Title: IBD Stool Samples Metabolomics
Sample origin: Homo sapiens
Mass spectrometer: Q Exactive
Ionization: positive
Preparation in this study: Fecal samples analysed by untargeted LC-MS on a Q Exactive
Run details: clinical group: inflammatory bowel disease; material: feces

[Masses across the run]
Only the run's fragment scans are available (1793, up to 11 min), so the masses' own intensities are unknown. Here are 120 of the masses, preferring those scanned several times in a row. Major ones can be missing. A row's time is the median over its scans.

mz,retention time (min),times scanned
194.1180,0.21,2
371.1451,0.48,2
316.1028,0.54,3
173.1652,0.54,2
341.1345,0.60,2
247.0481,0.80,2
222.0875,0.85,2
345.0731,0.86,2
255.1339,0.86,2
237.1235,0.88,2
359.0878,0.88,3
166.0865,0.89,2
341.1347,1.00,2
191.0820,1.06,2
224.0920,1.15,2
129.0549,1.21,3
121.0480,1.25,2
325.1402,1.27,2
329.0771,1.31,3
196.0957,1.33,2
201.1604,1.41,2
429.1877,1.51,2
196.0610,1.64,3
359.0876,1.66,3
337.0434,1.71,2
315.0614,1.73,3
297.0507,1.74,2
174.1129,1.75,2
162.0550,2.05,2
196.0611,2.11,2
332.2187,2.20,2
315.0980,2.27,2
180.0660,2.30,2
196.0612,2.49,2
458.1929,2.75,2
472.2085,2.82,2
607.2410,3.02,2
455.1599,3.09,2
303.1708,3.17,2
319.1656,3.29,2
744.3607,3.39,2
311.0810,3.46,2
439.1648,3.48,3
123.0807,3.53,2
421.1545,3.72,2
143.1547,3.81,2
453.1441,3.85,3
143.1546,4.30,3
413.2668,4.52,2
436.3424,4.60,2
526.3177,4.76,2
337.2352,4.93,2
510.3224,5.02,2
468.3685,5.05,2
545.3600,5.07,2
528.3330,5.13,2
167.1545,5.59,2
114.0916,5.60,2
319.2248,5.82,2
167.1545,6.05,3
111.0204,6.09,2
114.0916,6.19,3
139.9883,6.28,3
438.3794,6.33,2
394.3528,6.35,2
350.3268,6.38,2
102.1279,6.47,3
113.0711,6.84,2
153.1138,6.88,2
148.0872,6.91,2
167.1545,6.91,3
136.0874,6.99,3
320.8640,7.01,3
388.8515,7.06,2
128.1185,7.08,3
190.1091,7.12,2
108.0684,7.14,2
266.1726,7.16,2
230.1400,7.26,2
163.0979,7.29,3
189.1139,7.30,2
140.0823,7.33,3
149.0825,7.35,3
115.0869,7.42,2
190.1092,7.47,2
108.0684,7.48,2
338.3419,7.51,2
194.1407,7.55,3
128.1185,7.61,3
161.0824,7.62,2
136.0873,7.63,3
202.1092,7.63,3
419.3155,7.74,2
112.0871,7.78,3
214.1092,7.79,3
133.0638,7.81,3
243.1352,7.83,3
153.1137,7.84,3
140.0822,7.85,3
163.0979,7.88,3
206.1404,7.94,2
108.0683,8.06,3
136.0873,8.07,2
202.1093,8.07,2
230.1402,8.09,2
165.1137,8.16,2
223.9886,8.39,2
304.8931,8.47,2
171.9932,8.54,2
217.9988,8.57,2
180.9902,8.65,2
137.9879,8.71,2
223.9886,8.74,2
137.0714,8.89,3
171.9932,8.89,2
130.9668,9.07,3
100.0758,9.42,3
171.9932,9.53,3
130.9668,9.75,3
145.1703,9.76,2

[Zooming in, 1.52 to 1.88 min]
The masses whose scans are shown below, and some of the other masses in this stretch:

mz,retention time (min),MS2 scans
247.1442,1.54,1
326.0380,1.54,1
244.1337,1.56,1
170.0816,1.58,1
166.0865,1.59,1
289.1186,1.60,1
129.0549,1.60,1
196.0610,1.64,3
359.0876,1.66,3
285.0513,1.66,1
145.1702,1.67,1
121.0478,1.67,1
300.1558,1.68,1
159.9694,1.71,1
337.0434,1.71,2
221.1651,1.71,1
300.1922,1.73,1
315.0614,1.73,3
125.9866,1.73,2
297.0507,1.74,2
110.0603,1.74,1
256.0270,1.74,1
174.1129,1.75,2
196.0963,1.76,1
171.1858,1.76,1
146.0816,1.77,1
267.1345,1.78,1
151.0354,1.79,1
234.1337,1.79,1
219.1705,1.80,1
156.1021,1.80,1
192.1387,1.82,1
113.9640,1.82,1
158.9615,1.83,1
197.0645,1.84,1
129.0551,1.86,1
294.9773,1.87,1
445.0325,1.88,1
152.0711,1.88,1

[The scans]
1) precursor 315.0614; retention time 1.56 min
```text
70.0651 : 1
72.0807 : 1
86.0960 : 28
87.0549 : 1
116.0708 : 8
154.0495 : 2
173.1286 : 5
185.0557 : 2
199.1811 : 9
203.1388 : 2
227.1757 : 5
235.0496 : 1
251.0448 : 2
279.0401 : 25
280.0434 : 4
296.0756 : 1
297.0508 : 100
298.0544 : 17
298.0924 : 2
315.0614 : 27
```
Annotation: Likely formula C15H10N2O6 ([M+H]+, ion C15H11N2O6+). Estimated probability 0.97.
Peak formulas, by exact mass: 297.0508 C15H9N2O5+ (H2O lost); 315.0614 C15H11N2O6+ precursor

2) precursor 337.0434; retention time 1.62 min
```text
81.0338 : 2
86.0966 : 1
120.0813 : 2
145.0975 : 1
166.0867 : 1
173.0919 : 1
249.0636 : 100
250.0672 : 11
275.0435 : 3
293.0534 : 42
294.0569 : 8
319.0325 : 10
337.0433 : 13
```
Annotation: Comes out with scan 1, and together they fit one molecule, C15H10N2O6, as [M+H]+ there and [M+Na]+ here. That would make the ion C15H10N2NaO6+.
Peak formulas, by exact mass: 249.0636 C13H10N2NaO2+ (C2O4 lost); 293.0534 C14H10N2NaO4+ (CO2 lost); 319.0325 C15H8N2NaO5+ (H2O lost); 337.0433 C15H10N2NaO6+ precursor

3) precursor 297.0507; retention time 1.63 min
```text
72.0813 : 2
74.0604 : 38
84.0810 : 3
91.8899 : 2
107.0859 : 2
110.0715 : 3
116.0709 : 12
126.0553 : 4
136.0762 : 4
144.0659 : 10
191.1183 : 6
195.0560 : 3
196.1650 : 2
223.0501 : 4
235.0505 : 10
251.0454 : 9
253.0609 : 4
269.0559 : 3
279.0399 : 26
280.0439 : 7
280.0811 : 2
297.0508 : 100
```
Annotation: Ion formula probably C15H9N2O5+.

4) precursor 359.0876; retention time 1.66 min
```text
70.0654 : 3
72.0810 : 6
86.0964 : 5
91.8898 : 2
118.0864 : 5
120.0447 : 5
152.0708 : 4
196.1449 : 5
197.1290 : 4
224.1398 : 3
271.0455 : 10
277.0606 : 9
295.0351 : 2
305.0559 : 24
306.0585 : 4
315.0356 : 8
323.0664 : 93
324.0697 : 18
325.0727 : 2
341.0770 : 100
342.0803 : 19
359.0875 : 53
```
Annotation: Neutral losses: H2O to 341.0770, 2 H2O to 323.0664, 3 H2O to 305.0559. Fragments with one fitting formula: 72.0810 C4H10N+. Formula candidates: C18H16FN2O3S+ 0.48. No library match.

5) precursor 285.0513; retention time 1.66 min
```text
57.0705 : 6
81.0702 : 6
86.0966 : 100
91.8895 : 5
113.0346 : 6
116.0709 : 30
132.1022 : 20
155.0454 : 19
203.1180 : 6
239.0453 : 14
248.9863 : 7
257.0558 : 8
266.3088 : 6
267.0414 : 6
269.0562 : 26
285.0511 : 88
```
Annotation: Neutral losses: CH2O2 to 239.0453. Fragments with one fitting formula: 113.0346 C4H5N2O2+, 81.0702 C6H9+, 57.0705 C4H9+. Formula: undetermined. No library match.

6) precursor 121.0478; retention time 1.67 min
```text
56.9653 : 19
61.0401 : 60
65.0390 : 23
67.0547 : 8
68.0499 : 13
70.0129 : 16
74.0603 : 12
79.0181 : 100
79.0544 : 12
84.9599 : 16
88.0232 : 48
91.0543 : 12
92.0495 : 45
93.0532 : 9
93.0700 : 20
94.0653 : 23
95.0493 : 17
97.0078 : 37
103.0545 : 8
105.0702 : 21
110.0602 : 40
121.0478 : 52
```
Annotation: Formula: undetermined. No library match.

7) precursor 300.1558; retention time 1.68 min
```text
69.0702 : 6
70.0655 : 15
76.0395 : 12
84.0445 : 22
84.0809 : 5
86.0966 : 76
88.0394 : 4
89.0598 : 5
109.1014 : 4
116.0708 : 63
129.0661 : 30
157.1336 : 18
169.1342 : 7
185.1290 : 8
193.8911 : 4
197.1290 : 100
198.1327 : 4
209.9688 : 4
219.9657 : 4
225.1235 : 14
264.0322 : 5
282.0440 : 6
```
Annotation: Likely formula C13H21N3O5 ([M+H]+, ion C13H22N3O5+). Estimated probability 0.77.
Peak formulas, by exact mass: 69.0702 C5H9+; 70.0655 C4H8N+; 76.0395 C2H6NO2+; 84.0445 C4H6NO+; 84.0809 C5H10N+; 86.0966 C5H12N+; 88.0394 C3H6NO2+; 89.0598 C4H9O2+; 109.1014 C8H13+; 116.0708 C5H10NO2+; 129.0661 C5H9N2O2+; 157.1336 C8H17N2O+; 169.1342 C9H17N2O+; 185.1290 C9H17N2O2+; 197.1290 C10H17N2O2+; 225.1235 C11H17N2O3+ (C2H5NO2 lost)

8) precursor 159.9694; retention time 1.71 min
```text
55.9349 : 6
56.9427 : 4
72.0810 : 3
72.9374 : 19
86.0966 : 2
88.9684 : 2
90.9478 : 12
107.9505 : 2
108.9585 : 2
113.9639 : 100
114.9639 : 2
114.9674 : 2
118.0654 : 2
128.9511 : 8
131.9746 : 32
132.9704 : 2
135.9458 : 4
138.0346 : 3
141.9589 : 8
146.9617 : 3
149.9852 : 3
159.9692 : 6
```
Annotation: Likely inorganic or metal-containing ion. Estimated probability 0.80.

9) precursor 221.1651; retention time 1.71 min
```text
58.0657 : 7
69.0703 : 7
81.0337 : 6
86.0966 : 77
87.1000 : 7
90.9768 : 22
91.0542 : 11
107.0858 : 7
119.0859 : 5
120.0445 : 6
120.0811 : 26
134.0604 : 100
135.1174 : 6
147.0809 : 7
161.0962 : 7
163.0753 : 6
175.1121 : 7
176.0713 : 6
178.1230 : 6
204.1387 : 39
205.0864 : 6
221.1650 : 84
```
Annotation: Likely formula C13H20N2O ([M+H]+, ion C13H21N2O+). Estimated probability 0.82.
Chance of each structure for C13H20N2O [M+H]+: N-(5-aminopentyl)-2-phenylacetamide, NCCCCCNC(=O)Cc1ccccc1 (in silico), p=0.14; 4-(aminomethyl)-N-(2-methylbutyl)benzamide, CCC(C)CNC(=O)c1ccc(CN)cc1, p=0.11; 6-amino-N-(4-methylphenyl)hexanamide, Cc1ccc(NC(=O)CCCCCN)cc1, p=0.05; something else, p=0.70
Peak formulas, by exact mass: 58.0657 C3H8N+; 69.0703 C5H9+; 81.0337 C5H5O+; 86.0966 C5H12N+; 91.0542 C7H7+; 107.0858 C8H11+; 119.0859 C9H11+; 120.0445 C7H6NO+; 120.0811 C8H10N+; 134.0604 C8H8NO+ (C5H13N lost); 135.1174 C10H15+ (C3H6N2O lost); 147.0809 C10H11O+ (C3H10N2 lost); 161.0962 C11H13O+ (C2H8N2 lost); 175.1121 C12H15O+ (CH6N2 lost); 178.1230 C11H16NO+ (C2H5N lost); 204.1387 C13H18NO+ (NH3 lost); 221.1650 C13H21N2O+ precursor

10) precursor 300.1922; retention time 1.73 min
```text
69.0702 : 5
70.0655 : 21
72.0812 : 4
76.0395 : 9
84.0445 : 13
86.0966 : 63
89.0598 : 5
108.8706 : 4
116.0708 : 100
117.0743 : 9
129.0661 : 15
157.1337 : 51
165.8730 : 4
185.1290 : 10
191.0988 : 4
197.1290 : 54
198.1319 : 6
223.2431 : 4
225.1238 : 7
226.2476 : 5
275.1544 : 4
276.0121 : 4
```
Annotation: Likely formula C14H25N3O4 ([M+H]+, ion C14H26N3O4+). Estimated probability 0.94. Class: Carboxylic acids and derivatives.
Chance of each structure for C14H25N3O4 [M+H]+: Ala-Ile-Pro, CCC(C)C(NC(=O)C(C)N)C(=O)N1CCCC1C(=O)O, p=0.11; Ala-Leu-Pro, CC(C)CC(NC(=O)C(C)N)C(=O)N1CCCC1C(=O)O, p=0.09; something else, p=0.80
Peak formulas, by exact mass: 69.0702 C5H9+; 70.0655 C4H8N+; 76.0395 C2H6NO2+; 84.0445 C4H6NO+; 86.0966 C5H12N+; 116.0708 C5H10NO2+; 129.0661 C5H9N2O2+; 157.1337 C8H17N2O+; 185.1290 C9H17N2O2+; 197.1290 C10H17N2O2+; 225.1238 C11H17N2O3+ (C3H9NO lost)

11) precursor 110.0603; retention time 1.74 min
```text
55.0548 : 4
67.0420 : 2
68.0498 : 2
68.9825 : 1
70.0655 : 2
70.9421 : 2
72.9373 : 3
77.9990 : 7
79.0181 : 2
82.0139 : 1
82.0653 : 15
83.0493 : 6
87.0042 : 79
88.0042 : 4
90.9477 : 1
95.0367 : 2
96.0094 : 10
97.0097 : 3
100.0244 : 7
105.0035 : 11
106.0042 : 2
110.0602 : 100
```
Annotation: Ion formula probably C6H8NO+. A better scan would help confirm this.

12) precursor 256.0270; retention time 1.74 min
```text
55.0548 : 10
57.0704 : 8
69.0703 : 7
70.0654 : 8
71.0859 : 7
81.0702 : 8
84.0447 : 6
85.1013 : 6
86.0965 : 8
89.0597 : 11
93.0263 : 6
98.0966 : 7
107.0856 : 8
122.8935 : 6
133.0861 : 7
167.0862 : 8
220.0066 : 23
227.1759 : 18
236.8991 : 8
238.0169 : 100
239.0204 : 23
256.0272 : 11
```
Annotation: Neutral losses: H2O to 238.0169, 2 H2O to 220.0066. Fragments with one fitting formula: 84.0447 C4H6NO+, 81.0702 C6H9+, 70.0654 C4H8N+, 55.0548 C4H7+. Formula candidates: C10H10NO5S+ 0.19. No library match.

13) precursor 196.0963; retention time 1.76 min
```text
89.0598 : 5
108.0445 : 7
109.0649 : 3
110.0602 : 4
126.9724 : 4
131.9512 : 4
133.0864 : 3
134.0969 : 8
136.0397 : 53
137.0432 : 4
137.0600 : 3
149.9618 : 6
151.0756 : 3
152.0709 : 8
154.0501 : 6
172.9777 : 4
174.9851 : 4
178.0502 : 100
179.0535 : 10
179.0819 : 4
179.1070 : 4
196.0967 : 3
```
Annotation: Composition C10H14NO3+; not identified further. A better scan would help confirm this.

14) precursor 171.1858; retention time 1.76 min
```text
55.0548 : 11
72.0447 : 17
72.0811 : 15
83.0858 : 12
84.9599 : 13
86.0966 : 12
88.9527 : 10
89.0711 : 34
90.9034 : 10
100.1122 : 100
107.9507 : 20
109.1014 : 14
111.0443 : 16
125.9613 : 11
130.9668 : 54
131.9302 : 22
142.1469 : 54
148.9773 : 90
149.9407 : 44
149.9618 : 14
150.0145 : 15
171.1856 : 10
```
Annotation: Composition C10H23N2+; not identified further. A better scan would help confirm this. Much of the strong signal is not assigned to this ion.

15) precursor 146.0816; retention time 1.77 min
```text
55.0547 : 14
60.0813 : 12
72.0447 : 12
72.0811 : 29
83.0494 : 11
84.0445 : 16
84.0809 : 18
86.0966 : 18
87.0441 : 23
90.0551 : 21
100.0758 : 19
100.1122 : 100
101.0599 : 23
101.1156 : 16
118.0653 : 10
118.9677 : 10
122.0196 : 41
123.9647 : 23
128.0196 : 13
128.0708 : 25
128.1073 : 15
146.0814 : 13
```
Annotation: Likely formula C6H11NO3 ([M+H]+, ion C6H12NO3+). Estimated probability 0.85.
Peak formulas, by exact mass: 55.0547 C4H7+ (C2H5NO3 lost); 60.0813 C3H10N+ (C3H2O3 lost); 72.0447 C3H6NO+ (C3H6O2 lost); 72.0811 C4H10N+ (C2H2O3 lost); 83.0494 C5H7O+ (CH5NO2 lost); 84.0445 C4H6NO+ (C2H6O2 lost); 84.0809 C5H10N+ (CH2O3 lost); 87.0441 C4H7O2+ (C2H5NO lost); 90.0551 C3H8NO2+ (C3H4O lost); 100.0758 C5H10NO+ (CH2O2 lost); 101.0599 C5H9O2+ (CH3NO lost); 128.0708 C6H10NO2+ (H2O lost); 146.0814 C6H12NO3+ precursor

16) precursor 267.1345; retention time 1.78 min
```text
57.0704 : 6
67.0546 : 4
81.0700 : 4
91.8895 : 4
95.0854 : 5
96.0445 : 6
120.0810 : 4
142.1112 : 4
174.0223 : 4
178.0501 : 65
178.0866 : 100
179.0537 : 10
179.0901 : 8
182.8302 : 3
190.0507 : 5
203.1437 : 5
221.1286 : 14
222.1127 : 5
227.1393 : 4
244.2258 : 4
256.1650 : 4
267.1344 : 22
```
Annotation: Composition C13H19N2O4+; not identified further. A better scan would help confirm this. Estimated probability 0.92.
Chance of each structure for C13H18N2O4 [M+H]+: CC(CC(N)=O)NC(Cc1ccc(O)cc1)C(=O)O, p=0.07; 2-(4-aminobutanoylamino)-3-(4-hydroxyphenyl)propanoic acid, NCCCC(=O)NC(Cc1ccc(O)cc1)C(=O)O, p=0.06; something else, p=0.87
Peak formulas, by exact mass: 57.0704 C4H9+; 81.0700 C6H9+; 95.0854 C7H11+; 96.0445 C5H6NO+; 178.0501 C9H8NO3+ (C4H11NO lost); 178.0866 C10H12NO2+ (C3H7NO2 lost); 190.0507 C10H8NO3+; 221.1286 C12H17N2O2+ (CH2O2 lost); 222.1127 C12H16NO3+ (CH3NO lost); 267.1344 C13H19N2O4+ precursor

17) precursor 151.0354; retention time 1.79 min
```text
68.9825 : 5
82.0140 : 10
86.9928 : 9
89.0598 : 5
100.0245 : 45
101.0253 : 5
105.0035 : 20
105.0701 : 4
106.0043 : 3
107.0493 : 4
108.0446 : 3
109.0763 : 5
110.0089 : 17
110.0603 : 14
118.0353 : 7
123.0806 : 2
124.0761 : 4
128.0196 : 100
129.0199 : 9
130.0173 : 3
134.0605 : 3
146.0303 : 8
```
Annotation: Likely magnesium adduct ion: MgC5H7N2O2+. Estimated probability 0.79.

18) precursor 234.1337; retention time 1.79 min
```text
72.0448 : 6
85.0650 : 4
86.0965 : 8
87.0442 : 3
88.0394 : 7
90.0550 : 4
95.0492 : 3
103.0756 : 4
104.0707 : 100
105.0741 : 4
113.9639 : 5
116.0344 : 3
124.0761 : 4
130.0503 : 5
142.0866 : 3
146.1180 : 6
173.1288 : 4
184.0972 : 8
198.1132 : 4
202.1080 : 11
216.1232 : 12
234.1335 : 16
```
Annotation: Tentatively Methyl pantothenate, COC(=O)CCNC(=O)C(O)C(C)(C)CO (C10H19NO5, [M+H]+). Estimated probability 0.64.
Chance of each structure for C10H19NO5 [M+H]+: Methyl pantothenate, COC(=O)CCNC(=O)C(O)C(C)(C)CO, p=0.64; something else, p=0.36
Peak formulas, by exact mass: 72.0448 C3H6NO+; 85.0650 C5H9O+; 86.0965 C5H12N+; 88.0394 C3H6NO2+; 90.0550 C3H8NO2+; 104.0707 C4H10NO2+; 124.0761 C7H10NO+; 130.0503 C5H8NO3+; 146.1180 C7H16NO2+ (C3H4O3 lost); 184.0972 C9H14NO3+; 198.1132 C10H16NO3+ (2 H2O lost); 202.1080 C9H16NO4+ (CH4O lost); 216.1232 C10H18NO4+ (H2O lost); 234.1335 C10H20NO5+ precursor

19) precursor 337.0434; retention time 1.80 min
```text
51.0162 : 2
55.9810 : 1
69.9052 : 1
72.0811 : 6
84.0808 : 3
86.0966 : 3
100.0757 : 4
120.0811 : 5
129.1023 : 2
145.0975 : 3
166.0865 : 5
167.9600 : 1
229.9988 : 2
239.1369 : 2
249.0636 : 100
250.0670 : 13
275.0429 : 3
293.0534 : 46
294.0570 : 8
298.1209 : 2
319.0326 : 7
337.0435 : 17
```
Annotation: This mass peaks at the same time as that of scan 1, and together they fit one molecule, C15H10N2O6, as [M+H]+ there and [M+Na]+ here. That would make the ion C15H10N2NaO6+.
Peak formulas, by exact mass: 249.0636 C13H10N2NaO2+ (C2O4 lost); 293.0534 C14H10N2NaO4+ (CO2 lost); 319.0326 C15H8N2NaO5+ (H2O lost); 337.0435 C15H10N2NaO6+ precursor

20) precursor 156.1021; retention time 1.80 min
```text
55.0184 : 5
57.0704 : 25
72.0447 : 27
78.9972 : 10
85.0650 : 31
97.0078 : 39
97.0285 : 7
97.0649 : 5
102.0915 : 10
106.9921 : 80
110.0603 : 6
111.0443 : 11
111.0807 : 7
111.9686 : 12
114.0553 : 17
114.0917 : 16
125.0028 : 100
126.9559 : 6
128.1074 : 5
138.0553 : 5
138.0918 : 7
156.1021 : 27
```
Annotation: Composition C8H14NO2+; not identified further. Much of the strong signal is not assigned to this ion.

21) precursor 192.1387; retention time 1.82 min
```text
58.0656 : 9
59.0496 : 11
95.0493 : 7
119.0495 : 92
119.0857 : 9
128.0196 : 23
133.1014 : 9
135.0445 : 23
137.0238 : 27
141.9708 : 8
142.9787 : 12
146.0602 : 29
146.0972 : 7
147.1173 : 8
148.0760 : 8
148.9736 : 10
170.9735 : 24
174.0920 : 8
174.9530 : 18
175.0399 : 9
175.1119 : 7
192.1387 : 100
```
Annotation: Likely formula C12H17NO ([M+H]+, ion C12H18NO+).

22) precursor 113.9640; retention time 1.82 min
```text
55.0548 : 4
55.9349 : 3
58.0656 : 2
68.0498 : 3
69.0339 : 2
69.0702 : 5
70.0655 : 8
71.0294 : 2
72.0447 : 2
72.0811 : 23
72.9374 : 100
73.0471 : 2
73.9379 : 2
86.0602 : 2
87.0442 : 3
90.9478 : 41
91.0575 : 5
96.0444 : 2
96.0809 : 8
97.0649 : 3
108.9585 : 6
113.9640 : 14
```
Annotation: Likely iron adduct ion: FeC2H4NO+. Estimated probability 0.97.

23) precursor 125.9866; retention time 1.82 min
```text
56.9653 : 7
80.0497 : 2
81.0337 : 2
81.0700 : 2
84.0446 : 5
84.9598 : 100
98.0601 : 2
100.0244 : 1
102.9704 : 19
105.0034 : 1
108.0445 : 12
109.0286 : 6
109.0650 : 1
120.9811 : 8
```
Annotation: Likely calcium adduct ion: CaC3H4NO2+. Estimated probability 0.65.

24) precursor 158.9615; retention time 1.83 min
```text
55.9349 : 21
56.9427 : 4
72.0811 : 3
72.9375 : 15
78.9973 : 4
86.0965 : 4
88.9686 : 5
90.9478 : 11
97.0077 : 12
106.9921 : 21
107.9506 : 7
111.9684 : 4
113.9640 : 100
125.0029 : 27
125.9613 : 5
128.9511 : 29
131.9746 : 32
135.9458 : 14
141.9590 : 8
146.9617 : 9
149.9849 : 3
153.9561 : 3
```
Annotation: Likely salt cluster ion. Estimated probability 0.80.

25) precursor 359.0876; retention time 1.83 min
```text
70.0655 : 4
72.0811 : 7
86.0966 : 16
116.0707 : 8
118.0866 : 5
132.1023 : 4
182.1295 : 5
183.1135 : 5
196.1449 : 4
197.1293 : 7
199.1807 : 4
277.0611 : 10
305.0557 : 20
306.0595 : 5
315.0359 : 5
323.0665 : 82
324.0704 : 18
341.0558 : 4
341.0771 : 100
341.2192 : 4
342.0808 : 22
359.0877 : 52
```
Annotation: Neutral losses: H2O to 341.0771, 2 H2O to 323.0665, 3 H2O to 305.0557. Fragments with one fitting formula: 116.0707 C5H10NO2+, 86.0966 C5H12N+, 72.0811 C4H10N+. Formula candidates: C18H16FN2O3S+ 0.48. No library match.

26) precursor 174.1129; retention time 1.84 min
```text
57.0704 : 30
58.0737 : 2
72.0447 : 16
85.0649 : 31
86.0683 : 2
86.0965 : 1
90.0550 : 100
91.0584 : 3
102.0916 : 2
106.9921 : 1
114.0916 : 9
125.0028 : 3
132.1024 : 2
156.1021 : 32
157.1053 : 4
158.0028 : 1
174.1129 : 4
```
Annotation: Composition C8H16NO3+; not identified further. Estimated probability 1.00.
Peak formulas, by exact mass: 57.0704 C4H9+; 72.0447 C3H6NO+; 85.0649 C5H9O+ (C3H7NO2 lost); 90.0550 C3H8NO2+ (C5H8O lost); 114.0916 C6H12NO+ (C2H4O2 lost); 156.1021 C8H14NO2+ (H2O lost); 174.1129 C8H16NO3+ precursor

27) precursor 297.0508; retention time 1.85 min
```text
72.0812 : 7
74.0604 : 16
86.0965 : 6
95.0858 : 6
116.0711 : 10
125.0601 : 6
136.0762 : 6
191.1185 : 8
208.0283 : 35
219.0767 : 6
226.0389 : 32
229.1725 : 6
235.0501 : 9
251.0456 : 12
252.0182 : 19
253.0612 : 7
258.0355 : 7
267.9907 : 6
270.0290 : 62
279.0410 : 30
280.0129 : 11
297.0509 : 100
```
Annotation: Composition C15H9N2O5+; not identified further. This ion alone may not settle the call.

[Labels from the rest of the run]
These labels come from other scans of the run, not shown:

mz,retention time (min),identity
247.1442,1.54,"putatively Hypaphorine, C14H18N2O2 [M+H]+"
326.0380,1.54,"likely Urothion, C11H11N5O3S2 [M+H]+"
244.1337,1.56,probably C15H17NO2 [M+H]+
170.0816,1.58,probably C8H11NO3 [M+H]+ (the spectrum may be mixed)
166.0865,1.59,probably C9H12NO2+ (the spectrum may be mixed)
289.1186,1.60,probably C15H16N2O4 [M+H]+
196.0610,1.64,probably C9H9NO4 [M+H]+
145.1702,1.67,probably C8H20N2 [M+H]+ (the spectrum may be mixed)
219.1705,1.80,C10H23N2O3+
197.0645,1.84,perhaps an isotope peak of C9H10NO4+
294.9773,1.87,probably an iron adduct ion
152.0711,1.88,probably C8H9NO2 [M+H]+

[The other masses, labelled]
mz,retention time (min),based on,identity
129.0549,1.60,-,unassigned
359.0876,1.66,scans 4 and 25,unassigned
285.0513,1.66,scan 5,unassigned
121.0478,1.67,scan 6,unassigned
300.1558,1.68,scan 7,probably C13H21N3O5 [M+H]+
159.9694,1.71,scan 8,probably an inorganic or metal-containing ion
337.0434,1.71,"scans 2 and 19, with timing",probably [M+Na]+ of the molecule that gives 315.0614 (C15H10N2O6)
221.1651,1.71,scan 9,probably C13H20N2O [M+H]+
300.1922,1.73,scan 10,probably C14H25N3O4 [M+H]+
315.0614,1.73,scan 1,probably C15H10N2O6 [M+H]+
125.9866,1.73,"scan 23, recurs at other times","probably a calcium adduct ion (perhaps background, or a peak's tail)"
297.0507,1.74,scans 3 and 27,tentatively C15H9N2O5+
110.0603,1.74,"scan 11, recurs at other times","tentatively C6H8NO+ (perhaps background, or a peak's tail)"
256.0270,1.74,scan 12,unassigned
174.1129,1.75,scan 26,C8H16NO3+
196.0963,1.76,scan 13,probably C10H14NO3+
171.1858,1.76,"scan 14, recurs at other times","probably C10H23N2+ (the spectrum may be mixed) (perhaps background, or a peak's tail)"
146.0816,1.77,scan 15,probably C6H11NO3 [M+H]+
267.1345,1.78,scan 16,probably C13H19N2O4+
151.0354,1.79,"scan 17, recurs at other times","probably a magnesium adduct ion (perhaps background, or a peak's tail)"
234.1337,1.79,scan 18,"tentatively Methyl pantothenate, C10H19NO5 [M+H]+"
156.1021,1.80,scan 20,probably C8H14NO2+ (the spectrum may be mixed)
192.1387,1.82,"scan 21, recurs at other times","probably C12H17NO [M+H]+ (perhaps background, or a peak's tail)"
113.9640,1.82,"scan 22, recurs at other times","probably an iron adduct ion (perhaps background, or a peak's tail)"
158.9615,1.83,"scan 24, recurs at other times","probably a salt cluster ion (perhaps background, or a peak's tail)"
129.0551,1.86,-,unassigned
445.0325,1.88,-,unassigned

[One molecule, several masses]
- At 1.73 min, 2 masses probably come from one molecule, C15H10N2O6: 315.0614 [M+H]+ and 337.0434 [M+Na]+.